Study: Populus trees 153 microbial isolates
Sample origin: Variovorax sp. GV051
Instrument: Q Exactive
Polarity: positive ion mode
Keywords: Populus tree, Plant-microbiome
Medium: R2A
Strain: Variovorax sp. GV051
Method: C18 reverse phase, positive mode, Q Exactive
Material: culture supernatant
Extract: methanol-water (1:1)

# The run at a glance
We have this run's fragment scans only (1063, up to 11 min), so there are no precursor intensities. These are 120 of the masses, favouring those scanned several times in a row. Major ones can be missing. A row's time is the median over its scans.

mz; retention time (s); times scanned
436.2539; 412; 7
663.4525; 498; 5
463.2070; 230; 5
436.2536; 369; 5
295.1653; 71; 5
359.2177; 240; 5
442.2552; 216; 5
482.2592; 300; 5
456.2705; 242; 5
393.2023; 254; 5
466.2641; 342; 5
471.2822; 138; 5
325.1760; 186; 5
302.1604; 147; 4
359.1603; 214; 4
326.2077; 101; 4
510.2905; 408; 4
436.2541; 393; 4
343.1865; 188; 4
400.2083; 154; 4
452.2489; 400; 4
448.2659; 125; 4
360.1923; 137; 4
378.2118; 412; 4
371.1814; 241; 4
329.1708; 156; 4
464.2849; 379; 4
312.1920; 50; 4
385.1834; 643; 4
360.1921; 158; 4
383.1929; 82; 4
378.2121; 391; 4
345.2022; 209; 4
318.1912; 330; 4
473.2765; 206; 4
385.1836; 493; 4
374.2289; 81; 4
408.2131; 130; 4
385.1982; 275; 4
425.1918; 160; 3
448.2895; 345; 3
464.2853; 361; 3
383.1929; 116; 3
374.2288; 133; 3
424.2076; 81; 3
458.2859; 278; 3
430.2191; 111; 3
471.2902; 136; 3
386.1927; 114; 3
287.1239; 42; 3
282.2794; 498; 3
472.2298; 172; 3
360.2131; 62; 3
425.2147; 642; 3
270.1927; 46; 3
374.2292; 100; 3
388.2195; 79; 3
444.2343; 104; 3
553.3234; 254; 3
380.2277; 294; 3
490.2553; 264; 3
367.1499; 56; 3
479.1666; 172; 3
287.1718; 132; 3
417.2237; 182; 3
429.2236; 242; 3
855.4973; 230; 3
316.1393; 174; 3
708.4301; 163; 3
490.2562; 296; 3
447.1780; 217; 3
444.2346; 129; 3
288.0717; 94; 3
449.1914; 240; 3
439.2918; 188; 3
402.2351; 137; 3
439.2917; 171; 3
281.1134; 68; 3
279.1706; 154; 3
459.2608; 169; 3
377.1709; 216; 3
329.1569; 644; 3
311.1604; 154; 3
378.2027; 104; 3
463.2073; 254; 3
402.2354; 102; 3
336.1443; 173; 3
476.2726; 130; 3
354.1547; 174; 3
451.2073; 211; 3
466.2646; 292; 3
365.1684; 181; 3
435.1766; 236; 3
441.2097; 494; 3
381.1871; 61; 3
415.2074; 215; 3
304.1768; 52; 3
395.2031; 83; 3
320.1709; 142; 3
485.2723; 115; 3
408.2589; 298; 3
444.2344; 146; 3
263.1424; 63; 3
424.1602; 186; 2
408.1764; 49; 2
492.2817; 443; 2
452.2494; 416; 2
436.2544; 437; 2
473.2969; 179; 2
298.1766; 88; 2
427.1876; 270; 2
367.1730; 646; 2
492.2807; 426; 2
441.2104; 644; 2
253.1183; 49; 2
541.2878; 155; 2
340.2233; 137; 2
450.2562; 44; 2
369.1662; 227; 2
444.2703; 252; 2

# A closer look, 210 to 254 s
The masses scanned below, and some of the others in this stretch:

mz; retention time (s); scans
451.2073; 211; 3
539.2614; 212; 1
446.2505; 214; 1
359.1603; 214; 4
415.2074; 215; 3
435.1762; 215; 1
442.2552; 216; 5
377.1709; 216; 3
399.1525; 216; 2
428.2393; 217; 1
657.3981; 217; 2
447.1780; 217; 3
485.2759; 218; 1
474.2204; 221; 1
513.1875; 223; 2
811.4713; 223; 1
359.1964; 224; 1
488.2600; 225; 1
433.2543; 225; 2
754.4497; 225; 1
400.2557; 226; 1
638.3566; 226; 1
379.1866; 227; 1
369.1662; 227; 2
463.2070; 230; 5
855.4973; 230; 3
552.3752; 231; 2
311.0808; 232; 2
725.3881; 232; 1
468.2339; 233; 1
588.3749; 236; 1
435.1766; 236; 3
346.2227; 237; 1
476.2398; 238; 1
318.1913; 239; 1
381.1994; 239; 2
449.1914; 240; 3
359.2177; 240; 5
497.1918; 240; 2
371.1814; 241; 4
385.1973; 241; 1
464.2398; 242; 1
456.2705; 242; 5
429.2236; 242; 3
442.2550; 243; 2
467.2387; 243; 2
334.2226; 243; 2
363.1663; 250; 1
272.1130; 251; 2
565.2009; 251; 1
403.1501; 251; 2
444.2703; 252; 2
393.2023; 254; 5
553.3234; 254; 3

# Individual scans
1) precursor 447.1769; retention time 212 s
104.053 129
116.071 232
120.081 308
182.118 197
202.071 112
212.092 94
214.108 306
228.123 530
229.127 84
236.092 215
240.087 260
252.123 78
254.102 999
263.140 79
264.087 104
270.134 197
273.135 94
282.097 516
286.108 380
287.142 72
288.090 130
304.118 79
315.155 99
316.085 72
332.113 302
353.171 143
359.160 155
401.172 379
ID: Ion C22H27N2O8+, likely [M+H]+ of C22H26N2O8; structure open. Estimated probability 0.85.
Assigned peaks:
116.071 = C5H10NO2+
182.118 = C10H16NO2+
202.071 = C8H12NO5+
212.092 = C10H14NO4+
214.108 = C10H16NO4+
228.123 = C11H18NO4+
236.092 = C12H14NO4+
240.087 = C11H14NO5+
252.123 = C13H18NO4+
254.102 = C12H16NO5+
263.140 = C14H19N2O3+
264.087 = C13H14NO5+
270.134 = C13H20NO5+
282.097 = C13H16NO6+
286.108 = C16H16NO4+
287.142 = C21H19O+
304.118 = C16H18NO5+
315.155 = C14H23N2O6+
332.113 = C17H18NO6+
359.160 = C19H23N2O5+
401.172 = C21H25N2O6+

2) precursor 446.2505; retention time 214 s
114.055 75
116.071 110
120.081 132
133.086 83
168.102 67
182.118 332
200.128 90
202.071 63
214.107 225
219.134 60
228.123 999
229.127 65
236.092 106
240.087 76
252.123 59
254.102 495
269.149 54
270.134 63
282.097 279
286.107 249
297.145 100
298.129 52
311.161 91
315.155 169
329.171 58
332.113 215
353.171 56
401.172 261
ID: Ion C20H36N3O8+, likely [M+H]+ of C20H35N3O8; structure open. Estimated probability 0.91.
Assigned peaks:
114.055 = C5H8NO2+
116.071 = C5H10NO2+
133.086 = C6H13O3+
168.102 = C9H14NO2+
182.118 = C10H16NO2+
200.128 = C10H18NO3+
202.071 = C8H12NO5+
214.107 = C10H16NO4+
219.134 = C9H19N2O4+
228.123 = C11H18NO4+
236.092 = C12H14NO4+
240.087 = C11H14NO5+
252.123 = C13H18NO4+
254.102 = C12H16NO5+
269.149 = C13H21N2O4+
270.134 = C13H20NO5+
297.145 = C14H21N2O5+
298.129 = C14H20NO6+
311.161 = C15H23N2O5+
315.155 = C14H23N2O6+
329.171 = C15H25N2O6+
353.171 = C17H25N2O6+

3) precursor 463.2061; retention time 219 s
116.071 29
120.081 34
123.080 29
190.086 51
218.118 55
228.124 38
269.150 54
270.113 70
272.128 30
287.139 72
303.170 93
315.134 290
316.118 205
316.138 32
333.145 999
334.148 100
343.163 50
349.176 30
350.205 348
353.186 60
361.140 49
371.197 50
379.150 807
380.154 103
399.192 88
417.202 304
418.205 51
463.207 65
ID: Ion C23H31N2O8+, likely [M+H]+ of C23H30N2O8; structure open. Estimated probability 0.85. Likely class: Carboxylic acids and derivatives.
Assigned peaks:
190.086 = C11H12NO2+
218.118 = C13H16NO2+
269.150 = C13H21N2O4+
270.113 = C16H16NO3+
287.139 = C16H19N2O3+
303.170 = C17H23N2O3+
315.134 = C17H19N2O4+
316.118 = C17H18NO5+
333.145 = C17H21N2O5+
353.186 = C21H25N2O3+
361.140 = C18H21N2O6+
371.197 = C21H27N2O4+
379.150 = C18H23N2O7+
399.192 = C22H27N2O5+
417.202 = C22H29N2O6+
463.207 = C23H31N2O8+ (precursor)

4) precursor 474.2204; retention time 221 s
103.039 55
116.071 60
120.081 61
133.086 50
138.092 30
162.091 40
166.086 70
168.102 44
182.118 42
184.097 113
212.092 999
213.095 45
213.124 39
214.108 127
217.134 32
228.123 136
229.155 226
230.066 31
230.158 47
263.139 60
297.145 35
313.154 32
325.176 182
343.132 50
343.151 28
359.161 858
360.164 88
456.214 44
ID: Low-mass fragments fit 116.071 C5H10NO2+, 103.039 C4H7O3+. Formula: undetermined. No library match.

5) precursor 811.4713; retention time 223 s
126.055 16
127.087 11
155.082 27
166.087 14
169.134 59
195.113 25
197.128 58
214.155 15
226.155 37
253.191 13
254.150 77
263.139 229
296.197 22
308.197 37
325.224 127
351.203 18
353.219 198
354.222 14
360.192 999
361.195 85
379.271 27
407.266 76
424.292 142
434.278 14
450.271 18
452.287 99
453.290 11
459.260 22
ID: Ion formula probably C41H63N8O9+. Estimated probability 0.76.
Assigned peaks:
169.134 = C9H17N2O+
197.128 = C10H17N2O2+
254.150 = C12H20N3O3+
263.139 = C14H19N2O3+

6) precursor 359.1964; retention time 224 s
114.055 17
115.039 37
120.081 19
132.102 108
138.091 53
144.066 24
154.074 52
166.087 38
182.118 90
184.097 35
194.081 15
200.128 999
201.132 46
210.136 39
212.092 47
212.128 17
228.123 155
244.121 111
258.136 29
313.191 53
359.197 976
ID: Ion C20H27N2O4+, likely [M+H]+ of C20H26N2O4; structure open. Estimated probability 0.74.
Assigned peaks:
132.102 = C6H14NO2+
138.091 = C8H12NO+
182.118 = C10H16NO2+
200.128 = C10H18NO3+
212.092 = C10H14NO4+
228.123 = C11H18NO4+
244.121 = C14H16N2O2+•
313.191 = C19H25N2O2+
359.197 = C20H27N2O4+ (precursor)

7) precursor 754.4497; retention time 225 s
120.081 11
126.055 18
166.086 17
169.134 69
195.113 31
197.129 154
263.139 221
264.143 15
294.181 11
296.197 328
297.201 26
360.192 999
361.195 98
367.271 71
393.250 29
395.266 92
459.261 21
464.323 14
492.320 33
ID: Ion C39H60N7O8+, likely [M+H]+ of C39H59N7O8; structure open. Estimated probability 0.88. Likely class: Polypeptides.
Chance of each structure for C39H59N7O8 [M+H]+:
CC(C)C(N)C(=O)N1CCCC1C(=O)NC(C(=O)NC(C(=O)N1CCCC1C(=O)N1CCCC1C(=O)NC(Cc1ccccc1)C(=O)O)C(C)C)C(C)C (in silico) (0.12)
not listed (0.88)
Assigned peaks:
169.134 = C9H17N2O+
197.129 = C10H17N2O2+
263.139 = C14H19N2O3+
296.197 = C15H26N3O3+

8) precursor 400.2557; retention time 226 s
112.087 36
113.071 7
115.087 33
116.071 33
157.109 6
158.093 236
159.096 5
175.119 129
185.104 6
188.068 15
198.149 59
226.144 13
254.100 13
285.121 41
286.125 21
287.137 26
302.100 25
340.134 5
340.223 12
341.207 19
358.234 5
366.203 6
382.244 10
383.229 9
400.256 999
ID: Ion C18H34N5O5+, likely [M+H]+ of C18H33N5O5; structure open. Estimated probability 0.85.
Assigned peaks:
112.087 = C5H10N3+
115.087 = C5H11N2O+
116.071 = C5H10NO2+
158.093 = C6H12N3O2+
175.119 = C6H15N4O2+
198.149 = C11H20NO2+
226.144 = C12H20NO3+
340.223 = C17H30N3O4+
341.207 = C17H29N2O5+
382.244 = C18H32N5O4+
400.256 = C18H34N5O5+ (precursor)

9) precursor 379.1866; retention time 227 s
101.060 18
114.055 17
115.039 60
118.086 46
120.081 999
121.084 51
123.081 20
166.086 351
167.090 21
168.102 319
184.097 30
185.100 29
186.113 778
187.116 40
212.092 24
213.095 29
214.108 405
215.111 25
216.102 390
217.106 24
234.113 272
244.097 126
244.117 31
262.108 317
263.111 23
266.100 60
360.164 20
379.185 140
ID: Ion C19H27N2O6+, likely [M+H]+ of C19H26N2O6; structure open. Estimated probability 1.00. Likely class: Carboxylic acids and derivatives.
Assigned peaks:
115.039 = C5H7O3+
118.086 = C5H12NO2+
166.086 = C9H12NO2+
168.102 = C9H14NO2+
186.113 = C9H16NO3+
214.108 = C10H16NO4+
216.102 = C13H14NO2+
234.113 = C13H16NO3+
244.097 = C14H14NO3+
262.108 = C14H16NO4+
379.185 = C19H27N2O6+ (precursor)

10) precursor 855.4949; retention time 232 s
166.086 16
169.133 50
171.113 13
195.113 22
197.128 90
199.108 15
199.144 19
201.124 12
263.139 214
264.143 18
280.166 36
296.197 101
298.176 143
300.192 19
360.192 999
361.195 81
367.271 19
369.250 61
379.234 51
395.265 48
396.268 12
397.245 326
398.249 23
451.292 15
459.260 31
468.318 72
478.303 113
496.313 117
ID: Tentatively CC(C)C(NC(=O)C(NC(=O)C1CCCN1C(=O)C(N)C(C)O)C(C)C)C(=O)NC(C(=O)N1CCCC1C(=O)N1CCCC1C(=O)NC(Cc1ccccc1)C(=O)O)C(C)C or a related isomer (C43H66N8O10, [M+H]+). Estimated probability 0.63. Likely class: Polypeptides.
Assigned peaks:
169.133 = C9H17N2O+
197.128 = C10H17N2O2+
263.139 = C14H19N2O3+
296.197 = C15H26N3O3+
298.176 = C14H24N3O4+
360.192 = C19H26N3O4+

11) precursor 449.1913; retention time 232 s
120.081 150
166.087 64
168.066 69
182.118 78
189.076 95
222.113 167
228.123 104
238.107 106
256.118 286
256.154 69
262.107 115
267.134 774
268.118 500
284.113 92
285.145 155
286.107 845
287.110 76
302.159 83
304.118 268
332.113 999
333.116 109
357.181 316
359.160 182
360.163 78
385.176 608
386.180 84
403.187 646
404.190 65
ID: Ion C22H29N2O8+, likely [M+H]+ of C22H28N2O8; structure open. Estimated probability 0.87. Likely class: Carboxylic acids and derivatives.
Assigned peaks:
166.087 = C9H12NO2+
168.066 = C8H10NO3+
182.118 = C10H16NO2+
189.076 = C8H13O5+
222.113 = C12H16NO3+
228.123 = C11H18NO4+
238.107 = C12H16NO4+
256.118 = C12H18NO5+
256.154 = C13H22NO4+
262.107 = C14H16NO4+
267.134 = C13H19N2O4+
268.118 = C13H18NO5+
284.113 = C13H18NO6+
285.145 = C13H21N2O5+
286.107 = C16H16NO4+
302.159 = C14H24NO6+
304.118 = C16H18NO5+
332.113 = C17H18NO6+
357.181 = C20H25N2O4+
359.160 = C19H23N2O5+
385.176 = C21H25N2O5+
403.187 = C21H27N2O6+

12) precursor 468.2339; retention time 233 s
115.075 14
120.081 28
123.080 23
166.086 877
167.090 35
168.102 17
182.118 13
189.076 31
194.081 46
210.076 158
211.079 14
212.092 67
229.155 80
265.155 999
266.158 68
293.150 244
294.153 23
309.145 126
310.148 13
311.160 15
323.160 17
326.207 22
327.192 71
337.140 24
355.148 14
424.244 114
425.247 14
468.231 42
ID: Precursor loses CO2 to 424.244, C8H13NO5 to 265.155. Formula candidates: C22H34N3O8+, score 0.44. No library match.

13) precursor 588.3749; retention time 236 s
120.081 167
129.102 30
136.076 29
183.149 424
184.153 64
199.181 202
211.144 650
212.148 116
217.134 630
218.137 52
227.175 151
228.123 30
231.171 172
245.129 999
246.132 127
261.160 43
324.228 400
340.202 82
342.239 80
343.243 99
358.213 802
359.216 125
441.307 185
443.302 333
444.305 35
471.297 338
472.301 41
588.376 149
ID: Ion C31H50N5O6+, likely [M+H]+ of C31H49N5O6; structure open. Estimated probability 1.00.
Chance of each structure for C31H49N5O6 [M+H]+:
CCC(C)C(NC(=O)C(NC(=O)C1CCCN1C(=O)C(N)Cc1ccccc1)C(C)CC)C(=O)NC(C(=O)O)C(C)C (0.15)
CCC(C)C(NC(=O)C1CCCN1C(=O)C(N)Cc1ccccc1)C(=O)NC(CC(C)C)C(=O)NC(C(=O)O)C(C)C (0.04)
not listed (0.81)
Assigned peaks:
183.149 = C10H19N2O+
199.181 = C11H23N2O+
211.144 = C11H19N2O2+
217.134 = C13H17N2O+
227.175 = C12H23N2O2+
231.171 = C11H23N2O3+
245.129 = C14H17N2O2+
261.160 = C15H21N2O2+
324.228 = C17H30N3O3+
340.202 = C20H26N3O2+
342.239 = C17H32N3O4+
358.213 = C20H28N3O3+
441.307 = C22H41N4O5+
443.302 = C25H39N4O3+
471.297 = C26H39N4O4+
588.376 = C31H50N5O6+ (precursor)

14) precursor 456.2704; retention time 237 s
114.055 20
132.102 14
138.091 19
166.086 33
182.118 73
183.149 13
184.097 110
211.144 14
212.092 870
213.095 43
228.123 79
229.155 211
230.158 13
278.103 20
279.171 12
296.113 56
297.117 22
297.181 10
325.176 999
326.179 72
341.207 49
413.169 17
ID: Ion C22H38N3O7+, likely [M+H]+ of C22H37N3O7; structure open. Estimated probability 0.89. Likely class: Carboxylic acids and derivatives.
Assigned peaks:
182.118 = C10H16NO2+
184.097 = C9H14NO3+
212.092 = C10H14NO4+
228.123 = C11H18NO4+
229.155 = C11H21N2O3+
296.113 = C14H18NO6+
325.176 = C16H25N2O5+
341.207 = C17H29N2O5+

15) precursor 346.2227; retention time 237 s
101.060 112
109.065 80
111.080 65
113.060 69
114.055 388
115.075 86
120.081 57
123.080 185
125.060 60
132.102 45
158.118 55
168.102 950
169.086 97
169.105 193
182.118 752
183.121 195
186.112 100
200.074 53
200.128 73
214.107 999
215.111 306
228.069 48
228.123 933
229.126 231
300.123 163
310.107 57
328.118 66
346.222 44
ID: Ion formula probably C17H32NO6+. Estimated probability 0.52.
Assigned peaks:
101.060 = C5H9O2+
109.065 = C7H9O+
111.080 = C7H11O+
113.060 = C6H9O2+
114.055 = C5H8NO2+
115.075 = C6H11O2+
123.080 = C8H11O+
125.060 = C7H9O2+
132.102 = C6H14NO2+
158.118 = C8H16NO2+
168.102 = C9H14NO2+
169.086 = C9H13O3+
182.118 = C10H16NO2+
186.112 = C9H16NO3+
200.128 = C10H18NO3+
214.107 = C10H16NO4+
228.123 = C11H18NO4+
346.222 = C17H32NO6+ (precursor)

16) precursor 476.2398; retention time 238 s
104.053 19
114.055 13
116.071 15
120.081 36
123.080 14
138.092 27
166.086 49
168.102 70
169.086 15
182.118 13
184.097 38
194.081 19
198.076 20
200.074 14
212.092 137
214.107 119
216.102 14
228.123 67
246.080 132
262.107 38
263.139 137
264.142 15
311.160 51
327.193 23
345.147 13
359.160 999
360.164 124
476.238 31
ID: Formula candidates: C24H34N3O7+, score 0.30. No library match.

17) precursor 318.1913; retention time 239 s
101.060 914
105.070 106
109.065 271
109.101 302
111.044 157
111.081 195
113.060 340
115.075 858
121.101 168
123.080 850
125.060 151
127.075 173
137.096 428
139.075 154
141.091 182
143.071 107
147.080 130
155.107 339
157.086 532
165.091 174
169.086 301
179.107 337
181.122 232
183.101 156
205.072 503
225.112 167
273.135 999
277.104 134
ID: Ion C15H28NO6+, likely [M+NH4]+ of C15H24O6; structure open. Estimated probability 0.85.
Assigned peaks:
101.060 = C5H9O2+
105.070 = C8H9+
109.065 = C7H9O+
109.101 = C8H13+
111.044 = C6H7O2+
111.081 = C7H11O+
113.060 = C6H9O2+
115.075 = C6H11O2+
121.101 = C9H13+
123.080 = C8H11O+
125.060 = C7H9O2+
127.075 = C7H11O2+
137.096 = C9H13O+
139.075 = C8H11O2+
141.091 = C8H13O2+
143.071 = C7H11O3+
147.080 = C10H11O+
155.107 = C9H15O2+
157.086 = C8H13O3+
165.091 = C10H13O2+
169.086 = C9H13O3+
181.122 = C11H17O2+
183.101 = C10H15O3+
225.112 = C12H17O4+

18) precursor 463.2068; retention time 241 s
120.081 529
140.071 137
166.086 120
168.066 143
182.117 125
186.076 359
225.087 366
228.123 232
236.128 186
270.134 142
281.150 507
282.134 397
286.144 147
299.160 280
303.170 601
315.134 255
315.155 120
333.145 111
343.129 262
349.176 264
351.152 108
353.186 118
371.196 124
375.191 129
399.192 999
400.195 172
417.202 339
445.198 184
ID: Ion C23H31N2O8+, likely [M+H]+ of C23H30N2O8; structure open. Estimated probability 0.86.
Assigned peaks:
140.071 = C7H10NO2+
166.086 = C9H12NO2+
168.066 = C8H10NO3+
182.117 = C10H16NO2+
186.076 = C8H12NO4+
225.087 = C10H13N2O4+
228.123 = C11H18NO4+
236.128 = C13H18NO3+
270.134 = C13H20NO5+
281.150 = C14H21N2O4+
282.134 = C14H20NO5+
286.144 = C17H20NO3+
299.160 = C14H23N2O5+
303.170 = C17H23N2O3+
315.134 = C17H19N2O4+
315.155 = C14H23N2O6+
333.145 = C17H21N2O5+
343.129 = C18H19N2O5+
349.176 = C18H25N2O5+
353.186 = C21H25N2O3+
371.196 = C21H27N2O4+
375.191 = C20H27N2O5+
399.192 = C22H27N2O5+
417.202 = C22H29N2O6+
445.198 = C23H29N2O7+

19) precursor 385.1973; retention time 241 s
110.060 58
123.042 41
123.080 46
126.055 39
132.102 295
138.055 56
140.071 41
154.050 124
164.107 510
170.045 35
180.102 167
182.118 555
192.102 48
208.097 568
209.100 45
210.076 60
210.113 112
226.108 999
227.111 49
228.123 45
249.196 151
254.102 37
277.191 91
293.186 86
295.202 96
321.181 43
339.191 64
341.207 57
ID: Ion C18H29N2O7+, likely [M+H]+ of C18H28N2O7; structure open. Estimated probability 0.82.
Assigned peaks:
110.060 = C6H8NO+
123.080 = C8H11O+
132.102 = C6H14NO2+
138.055 = C7H8NO2+
140.071 = C7H10NO2+
154.050 = C7H8NO3+
164.107 = C10H14NO+
180.102 = C10H14NO2+
182.118 = C10H16NO2+
192.102 = C11H14NO2+
208.097 = C11H14NO3+
210.076 = C10H12NO4+
210.113 = C11H16NO3+
226.108 = C11H16NO4+
228.123 = C11H18NO4+
249.196 = C15H25N2O+
277.191 = C16H25N2O2+
293.186 = C16H25N2O3+
295.202 = C16H27N2O3+
321.181 = C17H25N2O4+
339.191 = C17H27N2O5+
341.207 = C17H29N2O5+

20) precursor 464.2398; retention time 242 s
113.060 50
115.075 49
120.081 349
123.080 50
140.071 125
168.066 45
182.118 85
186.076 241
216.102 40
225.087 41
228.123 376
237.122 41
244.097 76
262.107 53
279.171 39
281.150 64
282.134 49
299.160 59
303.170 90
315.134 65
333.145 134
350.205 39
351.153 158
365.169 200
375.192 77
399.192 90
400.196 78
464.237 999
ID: Low-mass fragments fit 168.066 C8H10NO3+, 140.071 C7H10NO2+, 123.080 C8H11O+, 115.075 C6H11O2+, 113.060 C6H9O2+. Formula candidates: C23H34N3O7+, score 0.19. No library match.

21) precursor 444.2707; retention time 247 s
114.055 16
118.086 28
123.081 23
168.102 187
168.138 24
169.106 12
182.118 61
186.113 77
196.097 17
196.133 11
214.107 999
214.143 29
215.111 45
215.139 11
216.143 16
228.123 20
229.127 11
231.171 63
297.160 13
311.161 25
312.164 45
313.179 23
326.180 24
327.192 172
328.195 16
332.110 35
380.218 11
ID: Ion C21H38N3O7+, likely [M+H]+ of C21H37N3O7; structure open. Estimated probability 0.91.
Assigned peaks:
168.102 = C9H14NO2+
182.118 = C10H16NO2+
186.113 = C9H16NO3+
214.107 = C10H16NO4+
231.171 = C11H23N2O3+
327.192 = C16H27N2O5+

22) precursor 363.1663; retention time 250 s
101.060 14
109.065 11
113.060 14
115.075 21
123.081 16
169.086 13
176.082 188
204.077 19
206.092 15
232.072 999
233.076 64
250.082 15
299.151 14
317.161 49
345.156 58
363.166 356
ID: Ion formula probably C17H23N4O5+. Estimated probability 0.69.
Assigned peaks:
176.082 = C9H10N3O+
232.072 = C11H10N3O3+
317.161 = C16H21N4O3+
345.156 = C17H21N4O4+
363.166 = C17H23N4O5+ (precursor)

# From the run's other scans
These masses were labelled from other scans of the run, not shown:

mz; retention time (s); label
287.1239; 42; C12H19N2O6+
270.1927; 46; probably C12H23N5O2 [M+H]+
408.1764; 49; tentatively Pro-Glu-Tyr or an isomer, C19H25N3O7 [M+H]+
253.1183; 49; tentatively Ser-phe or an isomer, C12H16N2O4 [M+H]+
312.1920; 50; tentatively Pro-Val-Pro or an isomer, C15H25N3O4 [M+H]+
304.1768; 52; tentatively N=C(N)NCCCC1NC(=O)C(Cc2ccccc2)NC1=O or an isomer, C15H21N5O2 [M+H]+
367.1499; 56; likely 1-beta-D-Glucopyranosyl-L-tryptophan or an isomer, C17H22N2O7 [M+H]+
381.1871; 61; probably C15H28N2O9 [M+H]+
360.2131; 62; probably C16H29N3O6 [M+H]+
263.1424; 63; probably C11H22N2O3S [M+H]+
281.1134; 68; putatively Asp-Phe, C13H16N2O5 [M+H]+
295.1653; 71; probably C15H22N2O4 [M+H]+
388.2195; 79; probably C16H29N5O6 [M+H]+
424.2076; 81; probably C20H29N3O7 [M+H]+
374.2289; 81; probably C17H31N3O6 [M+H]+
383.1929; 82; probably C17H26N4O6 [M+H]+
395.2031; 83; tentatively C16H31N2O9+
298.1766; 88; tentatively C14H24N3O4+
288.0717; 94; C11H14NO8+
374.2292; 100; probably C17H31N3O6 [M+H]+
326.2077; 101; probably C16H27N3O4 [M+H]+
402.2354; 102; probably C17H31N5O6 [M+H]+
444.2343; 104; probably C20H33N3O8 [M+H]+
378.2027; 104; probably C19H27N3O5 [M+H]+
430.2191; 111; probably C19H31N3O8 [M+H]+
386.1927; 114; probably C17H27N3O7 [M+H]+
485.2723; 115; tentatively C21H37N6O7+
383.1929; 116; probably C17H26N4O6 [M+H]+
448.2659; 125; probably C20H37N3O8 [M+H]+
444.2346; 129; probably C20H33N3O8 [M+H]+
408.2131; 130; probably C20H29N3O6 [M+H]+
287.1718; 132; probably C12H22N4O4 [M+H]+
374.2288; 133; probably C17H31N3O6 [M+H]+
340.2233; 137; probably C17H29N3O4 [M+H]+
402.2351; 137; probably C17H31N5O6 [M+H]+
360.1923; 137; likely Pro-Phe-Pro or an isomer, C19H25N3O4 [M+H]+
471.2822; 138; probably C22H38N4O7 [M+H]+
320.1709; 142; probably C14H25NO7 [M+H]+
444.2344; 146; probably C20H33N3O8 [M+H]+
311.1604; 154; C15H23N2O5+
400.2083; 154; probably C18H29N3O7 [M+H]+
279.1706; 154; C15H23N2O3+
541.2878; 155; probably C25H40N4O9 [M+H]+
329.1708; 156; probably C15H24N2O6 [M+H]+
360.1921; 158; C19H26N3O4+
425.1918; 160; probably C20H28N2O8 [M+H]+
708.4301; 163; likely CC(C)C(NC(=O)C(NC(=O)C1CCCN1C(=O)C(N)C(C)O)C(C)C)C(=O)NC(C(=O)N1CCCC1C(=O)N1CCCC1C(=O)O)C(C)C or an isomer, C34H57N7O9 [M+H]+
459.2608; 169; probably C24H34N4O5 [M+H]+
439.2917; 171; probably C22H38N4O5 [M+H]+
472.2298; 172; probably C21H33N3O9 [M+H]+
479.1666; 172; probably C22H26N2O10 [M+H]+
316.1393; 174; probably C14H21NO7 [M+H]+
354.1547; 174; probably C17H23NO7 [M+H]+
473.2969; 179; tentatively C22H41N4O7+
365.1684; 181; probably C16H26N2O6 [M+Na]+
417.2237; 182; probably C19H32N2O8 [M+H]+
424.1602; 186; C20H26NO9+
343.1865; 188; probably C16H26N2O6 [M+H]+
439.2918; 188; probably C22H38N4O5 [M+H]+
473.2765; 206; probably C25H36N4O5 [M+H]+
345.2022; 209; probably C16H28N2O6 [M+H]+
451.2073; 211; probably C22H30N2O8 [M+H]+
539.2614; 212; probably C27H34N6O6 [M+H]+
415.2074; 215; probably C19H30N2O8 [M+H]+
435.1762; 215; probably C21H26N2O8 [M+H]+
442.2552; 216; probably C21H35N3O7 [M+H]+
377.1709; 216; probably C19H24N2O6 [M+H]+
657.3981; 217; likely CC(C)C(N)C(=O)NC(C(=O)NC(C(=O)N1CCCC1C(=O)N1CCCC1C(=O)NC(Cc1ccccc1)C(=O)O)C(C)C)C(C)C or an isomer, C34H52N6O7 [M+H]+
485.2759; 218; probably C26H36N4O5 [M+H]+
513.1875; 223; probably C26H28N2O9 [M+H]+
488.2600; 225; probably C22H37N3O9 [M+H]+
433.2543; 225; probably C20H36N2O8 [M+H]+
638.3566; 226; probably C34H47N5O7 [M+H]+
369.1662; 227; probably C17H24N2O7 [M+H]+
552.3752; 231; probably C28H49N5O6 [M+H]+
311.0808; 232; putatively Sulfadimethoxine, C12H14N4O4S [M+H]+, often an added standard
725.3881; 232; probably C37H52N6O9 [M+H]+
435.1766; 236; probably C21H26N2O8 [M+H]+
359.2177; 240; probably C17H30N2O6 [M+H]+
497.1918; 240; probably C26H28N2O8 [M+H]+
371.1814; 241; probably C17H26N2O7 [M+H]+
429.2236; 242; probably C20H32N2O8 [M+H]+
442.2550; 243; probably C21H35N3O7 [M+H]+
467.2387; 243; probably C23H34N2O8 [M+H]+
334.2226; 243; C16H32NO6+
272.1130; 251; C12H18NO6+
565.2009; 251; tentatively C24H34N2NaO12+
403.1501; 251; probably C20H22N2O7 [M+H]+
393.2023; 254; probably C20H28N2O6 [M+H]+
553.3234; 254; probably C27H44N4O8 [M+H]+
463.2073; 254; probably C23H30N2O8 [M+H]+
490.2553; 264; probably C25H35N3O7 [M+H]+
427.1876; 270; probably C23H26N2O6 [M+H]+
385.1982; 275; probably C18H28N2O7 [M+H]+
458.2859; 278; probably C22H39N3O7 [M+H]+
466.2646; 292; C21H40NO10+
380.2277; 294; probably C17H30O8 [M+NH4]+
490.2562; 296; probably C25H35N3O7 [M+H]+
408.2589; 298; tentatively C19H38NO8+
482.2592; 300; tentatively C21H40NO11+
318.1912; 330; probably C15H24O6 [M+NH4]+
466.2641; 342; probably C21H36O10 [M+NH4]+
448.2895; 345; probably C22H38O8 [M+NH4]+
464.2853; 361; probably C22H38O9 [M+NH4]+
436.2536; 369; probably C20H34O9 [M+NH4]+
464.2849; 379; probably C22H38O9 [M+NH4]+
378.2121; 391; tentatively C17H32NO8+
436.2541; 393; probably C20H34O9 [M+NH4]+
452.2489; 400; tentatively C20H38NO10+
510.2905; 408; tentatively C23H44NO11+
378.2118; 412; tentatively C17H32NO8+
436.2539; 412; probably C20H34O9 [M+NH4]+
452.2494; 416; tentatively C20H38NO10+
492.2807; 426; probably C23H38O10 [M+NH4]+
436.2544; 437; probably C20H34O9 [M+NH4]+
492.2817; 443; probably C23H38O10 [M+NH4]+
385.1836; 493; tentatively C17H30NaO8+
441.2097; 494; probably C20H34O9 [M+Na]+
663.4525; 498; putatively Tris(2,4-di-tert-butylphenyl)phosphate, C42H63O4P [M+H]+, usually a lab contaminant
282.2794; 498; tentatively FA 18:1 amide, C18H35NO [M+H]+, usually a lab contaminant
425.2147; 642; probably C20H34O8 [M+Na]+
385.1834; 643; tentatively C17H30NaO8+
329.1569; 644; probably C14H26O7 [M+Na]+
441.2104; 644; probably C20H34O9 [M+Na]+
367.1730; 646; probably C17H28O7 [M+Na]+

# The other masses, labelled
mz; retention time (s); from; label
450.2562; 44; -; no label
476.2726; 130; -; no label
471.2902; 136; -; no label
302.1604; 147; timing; probably [M+H-H2O]+ of the molecule that gives 320.1709 (C14H25NO7)
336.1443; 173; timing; probably [M+H-H2O]+ of the molecule that gives 354.1547 (C17H23NO7)
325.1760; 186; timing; probably [M+H-H2O]+ of the molecule that gives 343.1865 (C16H26N2O6)
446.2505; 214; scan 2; probably C20H35N3O8 [M+H]+
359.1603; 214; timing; probably [M+H-H2O]+ of the molecule that gives 377.1709 (C19H24N2O6)
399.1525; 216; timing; probably [M+Na]+ of the molecule that gives 377.1709 (C19H24N2O6)
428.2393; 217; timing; probably [M+H-H2O]+ of the molecule that gives 446.2505 (C20H35N3O8)
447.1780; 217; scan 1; probably C22H26N2O8 [M+H]+
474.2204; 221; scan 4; no label
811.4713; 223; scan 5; tentatively C41H63N8O9+
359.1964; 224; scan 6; probably C20H26N2O4 [M+H]+
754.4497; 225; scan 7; probably C39H59N7O8 [M+H]+
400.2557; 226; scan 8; probably C18H33N5O5 [M+H]+
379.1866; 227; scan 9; probably C19H26N2O6 [M+H]+
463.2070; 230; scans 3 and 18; probably C23H30N2O8 [M+H]+
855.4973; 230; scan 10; tentatively CC(C)C(NC(=O)C(NC(=O)C1CCCN1C(=O)C(N)C(C)O)C(C)C)C(=O)NC(C(=O)N1CCCC1C(=O)N1CCCC1C(=O)NC(Cc1ccccc1)C(=O)O)C(C)C or an isomer, C43H66N8O10 [M+H]+
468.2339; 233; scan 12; no label
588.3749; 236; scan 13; probably C31H49N5O6 [M+H]+
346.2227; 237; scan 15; tentatively C17H32NO6+
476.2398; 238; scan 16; no label
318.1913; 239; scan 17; probably C15H24O6 [M+NH4]+
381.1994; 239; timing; probably [M+Na]+ of the molecule that gives 359.2177 (C17H30N2O6)
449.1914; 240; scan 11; probably C22H28N2O8 [M+H]+
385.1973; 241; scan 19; probably C18H28N2O7 [M+H]+
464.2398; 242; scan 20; no label
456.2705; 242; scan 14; probably C22H37N3O7 [M+H]+
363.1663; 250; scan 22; tentatively C17H23N4O5+
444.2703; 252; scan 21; probably C21H37N3O7 [M+H]+

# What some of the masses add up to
- At 142 s, 2 masses probably come from one molecule, C14H25NO7: 320.1709 [M+H]+ and 302.1604 [M+H-H2O]+.
- At 174 s, 2 masses probably come from one molecule, C17H23NO7: 354.1547 [M+H]+ and 336.1443 [M+H-H2O]+.
- At 188 s, 2 masses probably come from one molecule, C16H26N2O6: 343.1865 [M+H]+ and 325.1760 [M+H-H2O]+.
- At 214 s, 2 masses probably come from one molecule, C20H35N3O8: 446.2505 [M+H]+ and 428.2393 [M+H-H2O]+.
- At 216 s, 3 masses probably come from one molecule, C19H24N2O6: 377.1709 [M+H]+, 399.1525 [M+Na]+ and 359.1603 [M+H-H2O]+.
- At 240 s, 2 masses probably come from one molecule, C17H30N2O6: 359.2177 [M+H]+ and 381.1994 [M+Na]+.